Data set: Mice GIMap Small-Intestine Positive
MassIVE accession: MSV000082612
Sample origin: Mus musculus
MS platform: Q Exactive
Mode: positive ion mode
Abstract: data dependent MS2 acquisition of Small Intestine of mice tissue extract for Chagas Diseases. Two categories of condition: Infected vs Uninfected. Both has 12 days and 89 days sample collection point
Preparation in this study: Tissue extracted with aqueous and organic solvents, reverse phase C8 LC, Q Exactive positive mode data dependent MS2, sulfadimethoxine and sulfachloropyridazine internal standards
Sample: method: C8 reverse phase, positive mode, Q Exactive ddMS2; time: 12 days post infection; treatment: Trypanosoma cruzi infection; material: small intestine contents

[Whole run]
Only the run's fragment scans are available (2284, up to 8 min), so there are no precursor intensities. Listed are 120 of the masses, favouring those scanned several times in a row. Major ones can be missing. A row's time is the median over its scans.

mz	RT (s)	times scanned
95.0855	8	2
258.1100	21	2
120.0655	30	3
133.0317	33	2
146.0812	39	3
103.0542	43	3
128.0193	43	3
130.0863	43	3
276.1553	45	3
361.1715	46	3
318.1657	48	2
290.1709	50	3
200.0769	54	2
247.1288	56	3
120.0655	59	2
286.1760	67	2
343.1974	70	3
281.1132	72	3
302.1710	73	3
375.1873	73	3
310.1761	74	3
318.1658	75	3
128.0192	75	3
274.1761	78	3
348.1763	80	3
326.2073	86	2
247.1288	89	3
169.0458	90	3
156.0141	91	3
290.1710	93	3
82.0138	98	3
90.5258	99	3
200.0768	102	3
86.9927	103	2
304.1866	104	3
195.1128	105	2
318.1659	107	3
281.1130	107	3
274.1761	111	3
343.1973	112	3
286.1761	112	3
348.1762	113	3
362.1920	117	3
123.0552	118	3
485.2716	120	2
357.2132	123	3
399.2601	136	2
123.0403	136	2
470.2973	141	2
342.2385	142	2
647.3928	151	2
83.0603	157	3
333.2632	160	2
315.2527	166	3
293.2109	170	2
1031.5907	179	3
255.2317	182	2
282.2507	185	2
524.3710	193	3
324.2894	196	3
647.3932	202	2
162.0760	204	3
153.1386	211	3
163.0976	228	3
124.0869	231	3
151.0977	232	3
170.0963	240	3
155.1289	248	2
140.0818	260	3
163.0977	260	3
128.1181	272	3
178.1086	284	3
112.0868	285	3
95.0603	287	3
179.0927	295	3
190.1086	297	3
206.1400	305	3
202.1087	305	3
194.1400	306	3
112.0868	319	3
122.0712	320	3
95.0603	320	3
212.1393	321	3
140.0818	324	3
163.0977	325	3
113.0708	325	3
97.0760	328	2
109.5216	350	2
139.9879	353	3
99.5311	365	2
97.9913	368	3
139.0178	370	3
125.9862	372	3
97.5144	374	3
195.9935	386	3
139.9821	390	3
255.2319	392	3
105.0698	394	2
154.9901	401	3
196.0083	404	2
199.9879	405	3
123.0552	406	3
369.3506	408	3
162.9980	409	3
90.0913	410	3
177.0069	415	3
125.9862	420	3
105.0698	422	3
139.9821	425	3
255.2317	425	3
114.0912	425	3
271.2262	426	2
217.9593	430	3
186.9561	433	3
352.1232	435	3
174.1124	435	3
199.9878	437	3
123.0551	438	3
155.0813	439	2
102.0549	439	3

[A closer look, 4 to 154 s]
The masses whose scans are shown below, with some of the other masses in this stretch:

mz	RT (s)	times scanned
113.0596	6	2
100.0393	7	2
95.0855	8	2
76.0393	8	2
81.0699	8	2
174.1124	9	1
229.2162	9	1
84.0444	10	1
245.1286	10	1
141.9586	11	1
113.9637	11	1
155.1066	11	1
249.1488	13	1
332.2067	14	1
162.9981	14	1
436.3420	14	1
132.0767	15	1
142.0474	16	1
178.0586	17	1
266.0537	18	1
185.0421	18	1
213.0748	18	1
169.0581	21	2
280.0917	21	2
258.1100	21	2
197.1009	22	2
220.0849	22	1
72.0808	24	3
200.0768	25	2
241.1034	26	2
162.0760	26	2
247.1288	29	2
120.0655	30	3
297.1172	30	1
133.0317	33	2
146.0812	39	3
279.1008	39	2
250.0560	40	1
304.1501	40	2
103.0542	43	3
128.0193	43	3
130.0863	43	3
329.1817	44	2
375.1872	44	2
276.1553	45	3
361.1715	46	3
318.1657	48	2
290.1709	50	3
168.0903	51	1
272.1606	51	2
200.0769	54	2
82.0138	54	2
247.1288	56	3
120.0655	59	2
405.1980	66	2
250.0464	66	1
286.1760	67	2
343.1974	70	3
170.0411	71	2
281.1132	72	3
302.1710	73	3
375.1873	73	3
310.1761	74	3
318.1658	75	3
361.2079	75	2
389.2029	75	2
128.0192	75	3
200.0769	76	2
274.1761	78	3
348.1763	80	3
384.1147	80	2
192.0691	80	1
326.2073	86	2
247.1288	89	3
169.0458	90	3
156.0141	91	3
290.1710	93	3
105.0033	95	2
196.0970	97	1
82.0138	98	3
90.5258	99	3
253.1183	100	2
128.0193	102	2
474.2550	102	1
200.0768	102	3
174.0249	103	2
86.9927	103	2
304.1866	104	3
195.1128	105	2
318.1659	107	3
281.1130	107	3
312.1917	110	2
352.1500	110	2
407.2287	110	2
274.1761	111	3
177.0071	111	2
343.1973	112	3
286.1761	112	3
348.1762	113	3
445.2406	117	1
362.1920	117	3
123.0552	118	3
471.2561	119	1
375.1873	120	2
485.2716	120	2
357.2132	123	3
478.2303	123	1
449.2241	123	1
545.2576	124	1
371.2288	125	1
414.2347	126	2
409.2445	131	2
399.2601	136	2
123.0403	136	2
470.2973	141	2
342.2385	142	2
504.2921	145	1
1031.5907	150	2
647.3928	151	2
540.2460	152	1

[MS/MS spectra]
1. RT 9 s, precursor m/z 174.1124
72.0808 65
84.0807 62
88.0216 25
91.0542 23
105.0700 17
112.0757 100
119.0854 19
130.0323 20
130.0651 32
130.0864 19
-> Likely formula C8H15NO3 ([M+H]+, ion C8H16NO3+).
Fragment ions: 72.0808: C4H10N+ | 84.0807: C5H10N+ (C3H6O3 lost) | 91.0542: C7H7+ | 112.0757: C6H10NO+ (C2H6O2 lost) | 130.0864: C6H12NO2+ (C2H4O lost)

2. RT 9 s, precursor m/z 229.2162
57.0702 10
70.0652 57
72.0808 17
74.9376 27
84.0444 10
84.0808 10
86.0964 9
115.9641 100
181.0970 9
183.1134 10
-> Low-mass fragments fit 57.0702 C4H9+. No formula scored well. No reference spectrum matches.

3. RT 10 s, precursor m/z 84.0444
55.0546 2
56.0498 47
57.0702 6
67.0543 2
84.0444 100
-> Likely formula C4H5NO ([M+H]+, ion C4H6NO+).
Fragment ions: 56.0498: C3H6N+ (CO lost) | 84.0444: C4H6NO+ (precursor)

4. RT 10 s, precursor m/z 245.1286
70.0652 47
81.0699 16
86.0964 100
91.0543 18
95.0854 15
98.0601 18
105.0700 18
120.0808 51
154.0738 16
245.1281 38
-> [M+H]+ of C14H16N2O2; probably cyclo(L-Phe-D-Pro), O=C1NC(Cc2ccccc2)C(=O)N2CCCC12 or a near isomer. Likely class: Carboxylic acids and derivatives.
Fragment ions: 70.0652: C4H8N+ | 81.0699: C6H9+ | 86.0964: C5H12N+ | 91.0543: C7H7+ | 95.0854: C7H11+ | 98.0601: C5H8NO+ | 105.0700: C8H9+ | 120.0808: C8H10N+ | 154.0738: C7H10N2O2+• | 245.1281: C14H17N2O2+ (precursor)

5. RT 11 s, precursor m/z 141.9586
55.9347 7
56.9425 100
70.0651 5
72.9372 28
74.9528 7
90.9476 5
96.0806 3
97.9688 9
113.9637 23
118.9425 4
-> Likely inorganic or metal-containing ion.

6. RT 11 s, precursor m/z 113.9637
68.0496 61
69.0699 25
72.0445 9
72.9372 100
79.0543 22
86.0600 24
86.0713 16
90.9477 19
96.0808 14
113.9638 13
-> Probably not a sample metabolite as such: iron adduct ion, FeC2H4NO+.

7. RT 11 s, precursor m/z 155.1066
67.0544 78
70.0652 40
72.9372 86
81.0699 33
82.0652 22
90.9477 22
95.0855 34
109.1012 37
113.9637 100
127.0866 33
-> Mass differences fit CH2O2 to 109.1012, C2H4O2 to 95.0855. Low-mass fragments fit 127.0866 C6H11N2O+, 109.1012 C8H13+, 95.0855 C7H11+, 82.0652 C5H8N+, 81.0699 C6H9+, 67.0544 C5H7+. No formula scored well. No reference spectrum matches.

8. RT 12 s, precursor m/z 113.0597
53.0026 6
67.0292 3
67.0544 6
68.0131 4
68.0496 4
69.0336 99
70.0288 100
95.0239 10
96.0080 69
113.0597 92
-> The ion is C6H9O2+.

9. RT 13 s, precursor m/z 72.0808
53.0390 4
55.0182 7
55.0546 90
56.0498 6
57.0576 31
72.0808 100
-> The ion is C4H10N+. May be an in-source fragment.
Fragment ions: 55.0546: C4H7+ (NH3 lost) | 56.0498: C3H6N+ (CH4 lost) | 72.0808: C4H10N+ (precursor)

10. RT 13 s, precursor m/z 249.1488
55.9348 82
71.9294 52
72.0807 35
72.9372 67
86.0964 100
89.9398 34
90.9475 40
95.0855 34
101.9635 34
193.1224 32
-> Low-mass fragments fit 95.0855 C7H11+, 86.0964 C5H12N+, 72.0807 C4H10N+. No formula scored well. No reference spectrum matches.

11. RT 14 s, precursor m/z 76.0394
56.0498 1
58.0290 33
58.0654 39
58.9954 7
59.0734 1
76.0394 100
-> Likely formula C2H5NO2 ([M+H]+, ion C2H6NO2+).

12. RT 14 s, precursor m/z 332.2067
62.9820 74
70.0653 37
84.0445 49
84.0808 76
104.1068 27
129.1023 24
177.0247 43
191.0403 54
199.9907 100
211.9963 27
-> Low-mass fragments fit 129.1023 C6H13N2O+, 104.1068 C5H14NO+, 84.0808 C5H10N+, 84.0445 C4H6NO+, 70.0653 C4H8N+. No formula scored well. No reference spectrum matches.

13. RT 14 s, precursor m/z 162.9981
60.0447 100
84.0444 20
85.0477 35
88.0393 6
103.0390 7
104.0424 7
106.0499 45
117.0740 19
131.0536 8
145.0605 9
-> No formula scored well. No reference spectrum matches.

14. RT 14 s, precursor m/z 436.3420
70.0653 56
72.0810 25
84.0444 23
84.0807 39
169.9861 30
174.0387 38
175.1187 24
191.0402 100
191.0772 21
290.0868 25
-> The ion is C26H46NO4+. This scan alone may not settle the call.

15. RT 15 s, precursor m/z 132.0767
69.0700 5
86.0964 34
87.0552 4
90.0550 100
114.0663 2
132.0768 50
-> Likely Creatine, CN(CC(=O)O)C(=N)N (C4H9N3O2, [M+H]+). Likely class: Carboxylic acids and derivatives.
Fragment ions: 87.0552: C3H7N2O+ (CH3NO lost) | 90.0550: C3H8NO2+ (CH2N2 lost) | 132.0768: C4H10N3O2+ (precursor)
Ranked candidates for C4H9N3O2 [M+H]+: Creatine, CN(CC(=O)O)C(=N)N: 89% | something else: 11%

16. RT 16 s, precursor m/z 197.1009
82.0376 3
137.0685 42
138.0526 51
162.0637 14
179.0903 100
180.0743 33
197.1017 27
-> [M+Na]+, C6H14N4O2, C(CCC(N)C(=O)O)NC(=N)N, Arginine [level 2]. (Carboxylic acids and derivatives).
Fragment ions: 137.0685: C5H10N2NaO+ (CH4N2O lost) | 138.0526: C5H9NNaO2+ (CH5N3 lost) | 179.0903: C6H12N4NaO+ (H2O lost) | 180.0743: C6H11N3NaO2+ (NH3 lost) | 197.1017: C6H14N4NaO2+ (precursor)

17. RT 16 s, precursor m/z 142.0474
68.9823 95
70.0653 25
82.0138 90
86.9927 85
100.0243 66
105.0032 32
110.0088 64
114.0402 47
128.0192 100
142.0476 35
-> The ion is C4H9NNaO3+. This ion alone may not settle the call. Some main peaks are unassigned, so the spectrum may be mixed.

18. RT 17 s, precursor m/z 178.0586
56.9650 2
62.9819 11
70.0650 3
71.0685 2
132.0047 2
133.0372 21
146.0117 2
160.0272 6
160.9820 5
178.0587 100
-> Tentatively histidine, NC(Cc1c[nH]cn1)C(=O)O (C6H9N3O2, [M+Na]+).

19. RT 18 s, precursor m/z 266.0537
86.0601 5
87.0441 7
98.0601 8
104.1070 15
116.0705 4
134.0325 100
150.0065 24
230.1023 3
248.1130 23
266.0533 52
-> Low-mass fragments fit 98.0601 C5H8NO+, 87.0441 C4H7O2+. Formula candidates: C7H13N3O6P+ 0.09. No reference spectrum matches.

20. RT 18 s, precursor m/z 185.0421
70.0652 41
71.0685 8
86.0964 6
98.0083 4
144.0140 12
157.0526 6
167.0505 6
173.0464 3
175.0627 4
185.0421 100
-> No formula scored well. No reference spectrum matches.

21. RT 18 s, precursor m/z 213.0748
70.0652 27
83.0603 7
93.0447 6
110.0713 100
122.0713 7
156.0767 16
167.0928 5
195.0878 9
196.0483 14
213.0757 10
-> Elutes with scan 16, and together they fit one molecule, C6H14N4O2, as [M+Na]+ there and [M+K]+ here. [M+K]+ of C6H14N4O2; a weak lead is Arginine, NC(N)=NCCCC(N)C(=O)O or something close to it. Likely class: Carboxylic acids and derivatives.
Fragment ions: 70.0652: C4H8N+ | 83.0603: C4H7N2+ | 93.0447: C5H5N2+ | 110.0713: C5H8N3+ | 122.0713: C6H8N3+ | 156.0767: C6H10N3O2+ | 196.0483: C6H11KN3O2+ (NH3 lost) | 213.0757: C6H14KN4O2+ (precursor)
Ranked candidates for C6H14N4O2 [M+K]+: Arginine, NC(N)=NCCCC(N)C(=O)O: 33% | something else: 67%

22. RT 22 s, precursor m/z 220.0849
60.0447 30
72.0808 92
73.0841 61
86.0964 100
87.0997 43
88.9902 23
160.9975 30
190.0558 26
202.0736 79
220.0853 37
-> Mass differences fit H2O to 202.0736. Low-mass fragments fit 86.0964 C5H12N+, 72.0808 C4H10N+, 60.0447 C2H6NO+. No formula scored well. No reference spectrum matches.

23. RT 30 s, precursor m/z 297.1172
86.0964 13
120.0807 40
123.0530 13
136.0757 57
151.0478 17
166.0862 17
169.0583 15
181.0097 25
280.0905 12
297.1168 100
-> Mass differences fit NH3 to 280.0905. Low-mass fragments fit 86.0964 C5H12N+. Formula candidates: C10H18N4NaO5+ 0.27. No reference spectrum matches.

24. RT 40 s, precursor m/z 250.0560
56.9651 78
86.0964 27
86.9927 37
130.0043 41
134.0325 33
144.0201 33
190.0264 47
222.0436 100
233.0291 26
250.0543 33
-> Mass differences fit NH3 to 233.0291. No formula scored well. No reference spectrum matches.

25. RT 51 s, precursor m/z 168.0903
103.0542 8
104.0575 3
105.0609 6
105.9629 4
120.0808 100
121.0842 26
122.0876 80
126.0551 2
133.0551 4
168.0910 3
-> Low-mass fragments fit 120.0808 C8H10N+, 103.0542 C8H7+. No formula scored well. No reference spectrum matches.

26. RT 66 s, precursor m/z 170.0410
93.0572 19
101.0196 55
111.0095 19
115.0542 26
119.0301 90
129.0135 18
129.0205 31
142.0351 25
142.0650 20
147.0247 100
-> No formula scored well. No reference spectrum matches.

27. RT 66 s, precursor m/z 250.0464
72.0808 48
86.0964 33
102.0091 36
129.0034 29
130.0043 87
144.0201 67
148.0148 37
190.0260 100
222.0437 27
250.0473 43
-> Mass differences fit C2H4O2 to 190.0260. Low-mass fragments fit 86.0964 C5H12N+, 72.0808 C4H10N+. No formula scored well. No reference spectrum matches.

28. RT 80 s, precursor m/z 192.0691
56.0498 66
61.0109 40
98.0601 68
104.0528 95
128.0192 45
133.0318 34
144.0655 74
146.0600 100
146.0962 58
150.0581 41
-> Likely N-acetyl-dl-methionine, CSCCC(NC(C)=O)C(=O)O (C7H13NO3S, [M+H]+).
Fragment ions: 56.0498: C3H6N+ | 61.0109: C2H5S+ | 98.0601: C5H8NO+ (C2H6O2S lost) | 104.0528: C4H10NS+ (C3H4O3 lost) | 133.0318: C5H9O2S+ (C2H5NO lost) | 144.0655: C6H10NO3+ (CH4S lost) | 150.0581: C5H12NO2S+ (C2H2O lost)
Ranked candidates for C7H13NO3S [M+H]+: N-acetyl-dl-methionine, CSCCC(NC(C)=O)C(=O)O: 84% | something else: 16%

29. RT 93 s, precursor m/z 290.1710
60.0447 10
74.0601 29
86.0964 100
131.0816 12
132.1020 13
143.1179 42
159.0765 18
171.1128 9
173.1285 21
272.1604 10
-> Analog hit: Ser-Ile | CCC(C)C(NC(=O)C(N)CO)C(=O)O | [M+H]+ | delta +71.0371 | +C3H5NO. That gives C12H23N3O5 ([M+H]+). The scaffold is a hypothesis.
Fragment ions: 60.0447: C2H6NO+ | 74.0601: C3H8NO+ | 86.0964: C5H12N+ | 131.0816: C5H11N2O2+ | 132.1020: C6H14NO2+ | 143.1179: C7H15N2O+ | 159.0765: C6H11N2O3+ | 171.1128: C8H15N2O2+ | 173.1285: C8H17N2O2+ | 272.1604: C12H22N3O4+ (H2O lost)

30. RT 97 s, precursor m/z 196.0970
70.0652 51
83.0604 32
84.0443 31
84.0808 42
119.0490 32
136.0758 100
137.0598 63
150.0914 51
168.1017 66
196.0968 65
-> The ion is C10H14NO3+.
Fragment ions: 70.0652: C4H8N+ | 84.0443: C4H6NO+ | 84.0808: C5H10N+ | 119.0490: C8H7O+ (C2H7NO2 lost) | 136.0758: C8H10NO+ (C2H4O2 lost) | 137.0598: C8H9O2+ (C2H5NO lost) | 150.0914: C9H12NO+ (CH2O2 lost) | 168.1017: C9H14NO2+ (CO lost) | 196.0968: C10H14NO3+ (precursor)

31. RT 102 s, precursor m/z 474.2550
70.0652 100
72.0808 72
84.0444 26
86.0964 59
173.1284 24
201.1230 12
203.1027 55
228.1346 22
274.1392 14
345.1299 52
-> Likely formula C20H35N5O8 ([M+H]+, ion C20H36N5O8+).
Fragment ions: 70.0652: C4H8N+ | 72.0808: C4H10N+ | 84.0444: C4H6NO+ | 86.0964: C5H12N+ | 173.1284: C8H17N2O2+ | 201.1230: C9H17N2O3+ | 203.1027: C8H15N2O4+ | 228.1346: C10H18N3O3+ | 274.1392: C11H20N3O5+ | 345.1299: C14H21N2O8+

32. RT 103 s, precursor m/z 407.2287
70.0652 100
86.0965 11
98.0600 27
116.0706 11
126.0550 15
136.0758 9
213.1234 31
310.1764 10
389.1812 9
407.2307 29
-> Likely formula C20H30N4O5 ([M+H]+, ion C20H31N4O5+).
Fragment ions: 70.0652: C4H8N+ | 86.0965: C5H12N+ | 98.0600: C5H8NO+ | 116.0706: C5H10NO2+ | 126.0550: C6H8NO2+ | 136.0758: C8H10NO+ | 213.1234: C10H17N2O3+ | 310.1764: C15H24N3O4+ (C5H7NO lost) | 407.2307: C20H31N4O5+ (precursor)
Ranked candidates for C20H30N4O5 [M+H]+: O=C(O)C1CCCN1C(=O)C1CCCN1C(=O)C1CCCN1C(=O)C1CCCN1 (in silico): 22% | O=C(OC(=O)C1CCCN1C(=O)C1CCCN1)C1CCCN1C(=O)C1CCCN1: 3% | something else: 75%

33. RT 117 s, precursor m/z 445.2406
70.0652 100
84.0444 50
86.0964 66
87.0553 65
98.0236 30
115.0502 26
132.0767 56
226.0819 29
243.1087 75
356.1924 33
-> Likely formula C18H32N6O7 ([M+H]+, ion C18H33N6O7+).
Fragment ions: 70.0652: C4H8N+ | 84.0444: C4H6NO+ | 86.0964: C5H12N+ | 87.0553: C3H7N2O+ | 98.0236: C4H4NO2+ | 115.0502: C4H7N2O2+ | 132.0767: C4H10N3O2+ | 226.0819: C9H12N3O4+ | 243.1087: C9H15N4O4+ | 356.1924: C15H26N5O5+ (C3H7NO2 lost)

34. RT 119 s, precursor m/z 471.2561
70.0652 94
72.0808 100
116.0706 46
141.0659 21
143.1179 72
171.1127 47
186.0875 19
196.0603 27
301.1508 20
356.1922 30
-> Likely formula C20H34N6O7 ([M+H]+, ion C20H35N6O7+). Likely class: Polypeptides.
Fragment ions: 70.0652: C4H8N+ | 72.0808: C4H10N+ | 116.0706: C5H10NO2+ | 141.0659: C6H9N2O2+ | 143.1179: C7H15N2O+ | 171.1127: C8H15N2O2+ | 186.0875: C7H12N3O3+ | 196.0603: C9H10NO4+ | 301.1508: C12H21N4O5+ | 356.1922: C15H26N5O5+

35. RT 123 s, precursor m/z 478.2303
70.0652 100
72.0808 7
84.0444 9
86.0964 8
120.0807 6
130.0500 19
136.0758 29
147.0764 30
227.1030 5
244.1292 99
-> The ion is C22H32N5O7+. Likely class: Polypeptides.
Fragment ions: 70.0652: C4H8N+ | 72.0808: C4H10N+ | 84.0444: C4H6NO+ | 86.0964: C5H12N+ | 120.0807: C8H10N+ | 130.0500: C5H8NO3+ | 136.0758: C8H10NO+ | 147.0764: C5H11N2O3+ | 227.1030: C10H15N2O4+ | 244.1292: C10H18N3O4+

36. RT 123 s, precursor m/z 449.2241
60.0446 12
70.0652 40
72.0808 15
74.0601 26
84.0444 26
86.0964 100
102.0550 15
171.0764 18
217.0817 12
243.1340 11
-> Likely formula C18H32N4O9 ([M+H]+, ion C18H33N4O9+).
Fragment ions: 60.0446: C2H6NO+ | 70.0652: C4H8N+ | 72.0808: C4H10N+ | 74.0601: C3H8NO+ | 84.0444: C4H6NO+ | 86.0964: C5H12N+ | 102.0550: C4H8NO2+ | 171.0764: C7H11N2O3+ | 217.0817: C8H13N2O5+ | 243.1340: C11H19N2O4+

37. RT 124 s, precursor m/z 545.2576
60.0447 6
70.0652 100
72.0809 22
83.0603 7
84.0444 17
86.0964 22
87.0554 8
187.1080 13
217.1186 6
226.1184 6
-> Low-mass fragments fit 87.0554 C3H7N2O+, 86.0964 C5H12N+, 84.0444 C4H6NO+, 83.0603 C4H7N2+, 72.0809 C4H10N+, 70.0652 C4H8N+, 60.0447 C2H6NO+. No formula scored well. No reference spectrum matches.

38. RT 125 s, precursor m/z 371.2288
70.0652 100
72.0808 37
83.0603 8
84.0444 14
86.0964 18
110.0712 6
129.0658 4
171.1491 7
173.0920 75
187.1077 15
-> Likely formula C17H30N4O5 ([M+H]+, ion C17H31N4O5+).
Fragment ions: 70.0652: C4H8N+ | 72.0808: C4H10N+ | 83.0603: C4H7N2+ | 84.0444: C4H6NO+ | 86.0964: C5H12N+ | 110.0712: C5H8N3+ | 129.0658: C5H9N2O2+ | 171.1491: C9H19N2O+ | 173.0920: C7H13N2O3+ | 187.1077: C8H15N2O3+
Ranked candidates for C17H30N4O5 [M+H]+: CC(C)C(N)C(=O)NC(C(=O)N1CCCC1C(=O)NCC(=O)O)C(C)C (in silico): 17% | something else: 83%

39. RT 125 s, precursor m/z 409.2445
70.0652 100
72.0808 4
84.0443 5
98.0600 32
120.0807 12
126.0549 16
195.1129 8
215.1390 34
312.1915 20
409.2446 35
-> Likely formula C20H32N4O5 ([M+H]+, ion C20H33N4O5+).
Fragment ions: 70.0652: C4H8N+ | 72.0808: C4H10N+ | 84.0443: C4H6NO+ | 98.0600: C5H8NO+ | 120.0807: C8H10N+ | 126.0549: C6H8NO2+ | 195.1129: C10H15N2O2+ | 215.1390: C10H19N2O3+ | 312.1915: C15H26N3O4+ (C5H7NO lost) | 409.2446: C20H33N4O5+ (precursor)
Ranked candidates for C20H32N4O5 [M+H]+: CC(C)C(NC(=O)C1CCCN1C(=O)C1CCCN1C(=O)C1CCCN1)C(=O)O (in silico): 22% | something else: 78%

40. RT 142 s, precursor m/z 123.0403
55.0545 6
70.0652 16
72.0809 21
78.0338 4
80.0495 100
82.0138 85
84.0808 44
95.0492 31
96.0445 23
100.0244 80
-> Probably not a sample metabolite as such: magnesium adduct ion, MgC4H7N2O+.

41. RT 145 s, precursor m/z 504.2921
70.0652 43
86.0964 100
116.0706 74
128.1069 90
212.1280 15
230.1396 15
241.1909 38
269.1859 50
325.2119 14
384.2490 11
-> Likely formula C23H41N3O9 ([M+H]+, ion C23H42N3O9+).
Fragment ions: 70.0652: C4H8N+ | 86.0964: C5H12N+ | 116.0706: C5H10NO2+ | 128.1069: C7H14NO+ | 212.1280: C11H18NO3+ | 230.1396: C11H20NO4+ | 241.1909: C13H25N2O2+ | 269.1859: C14H25N2O3+ | 325.2119: C17H29N2O4+ | 384.2490: C19H34N3O5+

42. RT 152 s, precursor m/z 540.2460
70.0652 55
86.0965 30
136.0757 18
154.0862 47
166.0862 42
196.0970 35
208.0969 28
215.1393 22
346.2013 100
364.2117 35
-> Low-mass fragments fit 166.0862 C9H12NO2+, 154.0862 C8H12NO2+, 136.0757 C8H10NO+, 86.0965 C5H12N+, 70.0652 C4H8N+. No formula scored well. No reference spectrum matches.

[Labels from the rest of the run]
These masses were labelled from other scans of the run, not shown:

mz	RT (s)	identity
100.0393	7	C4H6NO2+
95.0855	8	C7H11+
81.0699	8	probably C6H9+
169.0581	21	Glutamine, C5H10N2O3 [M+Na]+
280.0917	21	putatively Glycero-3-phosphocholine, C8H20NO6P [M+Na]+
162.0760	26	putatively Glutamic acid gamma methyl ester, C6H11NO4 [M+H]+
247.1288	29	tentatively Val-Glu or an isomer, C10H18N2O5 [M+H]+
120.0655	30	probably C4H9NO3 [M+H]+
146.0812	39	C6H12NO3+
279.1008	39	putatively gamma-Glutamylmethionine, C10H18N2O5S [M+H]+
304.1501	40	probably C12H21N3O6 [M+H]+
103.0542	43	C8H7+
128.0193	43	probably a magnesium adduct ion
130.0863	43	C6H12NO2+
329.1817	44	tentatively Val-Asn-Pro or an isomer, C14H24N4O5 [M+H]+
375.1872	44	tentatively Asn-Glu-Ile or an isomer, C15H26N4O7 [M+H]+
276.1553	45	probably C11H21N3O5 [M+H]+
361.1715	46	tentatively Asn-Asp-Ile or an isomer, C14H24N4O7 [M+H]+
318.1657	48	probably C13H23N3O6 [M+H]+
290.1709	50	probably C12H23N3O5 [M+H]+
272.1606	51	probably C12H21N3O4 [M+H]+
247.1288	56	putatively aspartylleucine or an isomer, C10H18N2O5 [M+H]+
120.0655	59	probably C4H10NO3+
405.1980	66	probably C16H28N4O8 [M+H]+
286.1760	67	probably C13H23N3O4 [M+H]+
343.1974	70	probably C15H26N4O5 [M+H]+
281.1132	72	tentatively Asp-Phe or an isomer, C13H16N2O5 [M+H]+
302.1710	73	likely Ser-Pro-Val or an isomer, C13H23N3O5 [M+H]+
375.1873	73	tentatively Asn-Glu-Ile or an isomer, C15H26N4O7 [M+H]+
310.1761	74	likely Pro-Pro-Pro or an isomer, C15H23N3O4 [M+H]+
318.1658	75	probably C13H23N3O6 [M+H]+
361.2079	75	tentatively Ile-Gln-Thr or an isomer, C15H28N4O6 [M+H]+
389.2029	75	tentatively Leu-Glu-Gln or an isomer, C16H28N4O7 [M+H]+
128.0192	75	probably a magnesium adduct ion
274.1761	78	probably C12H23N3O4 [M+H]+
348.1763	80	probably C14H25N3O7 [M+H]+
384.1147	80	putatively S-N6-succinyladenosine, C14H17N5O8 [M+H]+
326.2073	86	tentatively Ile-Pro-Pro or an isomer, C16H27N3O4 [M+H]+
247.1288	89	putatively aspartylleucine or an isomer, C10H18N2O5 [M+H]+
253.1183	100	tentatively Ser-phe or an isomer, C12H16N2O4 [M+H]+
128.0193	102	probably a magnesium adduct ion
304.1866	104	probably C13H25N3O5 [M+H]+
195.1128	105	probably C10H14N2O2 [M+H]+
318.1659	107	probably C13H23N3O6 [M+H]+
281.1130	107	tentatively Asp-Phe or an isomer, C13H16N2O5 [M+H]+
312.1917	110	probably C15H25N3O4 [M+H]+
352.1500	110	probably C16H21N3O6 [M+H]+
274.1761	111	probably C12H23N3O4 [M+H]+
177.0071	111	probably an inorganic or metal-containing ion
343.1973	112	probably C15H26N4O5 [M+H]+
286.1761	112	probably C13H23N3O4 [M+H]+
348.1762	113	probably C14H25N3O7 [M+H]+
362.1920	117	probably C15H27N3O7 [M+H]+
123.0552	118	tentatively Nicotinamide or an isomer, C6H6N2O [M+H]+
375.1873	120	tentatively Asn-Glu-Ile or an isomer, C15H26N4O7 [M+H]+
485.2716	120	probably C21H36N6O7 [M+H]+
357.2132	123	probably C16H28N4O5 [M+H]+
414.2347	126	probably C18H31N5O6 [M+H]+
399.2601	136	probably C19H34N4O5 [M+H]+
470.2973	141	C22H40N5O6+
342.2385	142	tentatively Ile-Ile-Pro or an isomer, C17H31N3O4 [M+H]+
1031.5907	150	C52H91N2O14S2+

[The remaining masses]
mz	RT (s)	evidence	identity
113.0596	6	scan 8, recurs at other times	probably C6H9O2+ (perhaps background, or a peak's tail)
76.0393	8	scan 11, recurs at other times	probably C2H5NO2 [M+H]+ (perhaps background, or a peak's tail)
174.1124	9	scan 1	probably C8H15NO3 [M+H]+
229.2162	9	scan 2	unlabelled
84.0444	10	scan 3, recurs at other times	probably C4H5NO [M+H]+ (perhaps background, or a peak's tail)
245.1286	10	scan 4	likely cyclo(L-Phe-D-Pro) or an isomer, C14H16N2O2 [M+H]+
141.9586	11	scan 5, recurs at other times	probably an inorganic or metal-containing ion (perhaps background, or a peak's tail)
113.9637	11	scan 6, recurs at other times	probably an iron adduct ion (perhaps background, or a peak's tail)
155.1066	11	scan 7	unlabelled
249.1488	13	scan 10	unlabelled
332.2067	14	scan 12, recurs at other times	unlabelled (perhaps background, or a peak's tail)
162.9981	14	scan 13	unlabelled
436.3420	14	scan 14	probably C26H46NO4+
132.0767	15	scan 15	likely Creatine, C4H9N3O2 [M+H]+
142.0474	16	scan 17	probably C4H9NNaO3+ (the spectrum may be mixed)
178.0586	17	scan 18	tentatively histidine, C6H9N3O2 [M+Na]+
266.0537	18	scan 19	unlabelled
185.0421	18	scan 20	unlabelled
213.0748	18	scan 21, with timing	probably [M+K]+ of the molecule that gives 197.1009 (putatively Arginine)
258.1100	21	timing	probably [M+H]+ of the molecule that gives 280.0917 (putatively Glycero-3-phosphocholine)
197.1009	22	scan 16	putatively Arginine, C6H14N4O2 [M+Na]+
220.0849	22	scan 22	unlabelled
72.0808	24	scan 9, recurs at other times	C4H10N+ (perhaps background, or a peak's tail)
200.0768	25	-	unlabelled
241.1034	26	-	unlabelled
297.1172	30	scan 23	unlabelled
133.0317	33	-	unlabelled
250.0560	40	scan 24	unlabelled
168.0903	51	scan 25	unlabelled
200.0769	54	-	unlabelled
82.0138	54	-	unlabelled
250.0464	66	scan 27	unlabelled
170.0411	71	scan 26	unlabelled
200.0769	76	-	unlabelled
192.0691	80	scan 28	likely N-acetyl-dl-methionine, C7H13NO3S [M+H]+
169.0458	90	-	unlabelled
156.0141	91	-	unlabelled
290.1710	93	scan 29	probably C12H23N3O5 [M+H]+
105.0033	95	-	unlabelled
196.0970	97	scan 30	C10H14NO3+
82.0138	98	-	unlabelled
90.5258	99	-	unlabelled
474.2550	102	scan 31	probably C20H35N5O8 [M+H]+
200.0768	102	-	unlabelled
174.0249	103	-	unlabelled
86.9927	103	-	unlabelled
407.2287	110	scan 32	probably C20H30N4O5 [M+H]+
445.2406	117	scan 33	probably C18H32N6O7 [M+H]+
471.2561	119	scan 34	probably C20H34N6O7 [M+H]+
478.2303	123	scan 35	C22H32N5O7+
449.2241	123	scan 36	probably C18H32N4O9 [M+H]+
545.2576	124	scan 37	unlabelled
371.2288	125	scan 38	probably C17H30N4O5 [M+H]+
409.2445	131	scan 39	probably C20H32N4O5 [M+H]+
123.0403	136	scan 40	probably a magnesium adduct ion
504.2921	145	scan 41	probably C23H41N3O9 [M+H]+
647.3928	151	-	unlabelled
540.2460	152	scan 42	unlabelled

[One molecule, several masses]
- At 21 s, 2 masses probably come from one molecule, putatively Glycero-3-phosphocholine (C8H20NO6P): 280.0917 [M+Na]+ and 258.1100 [M+H]+.
- At 22 s, 2 masses probably come from one molecule, putatively Arginine (C6H14N4O2): 197.1009 [M+Na]+ and 213.0748 [M+K]+.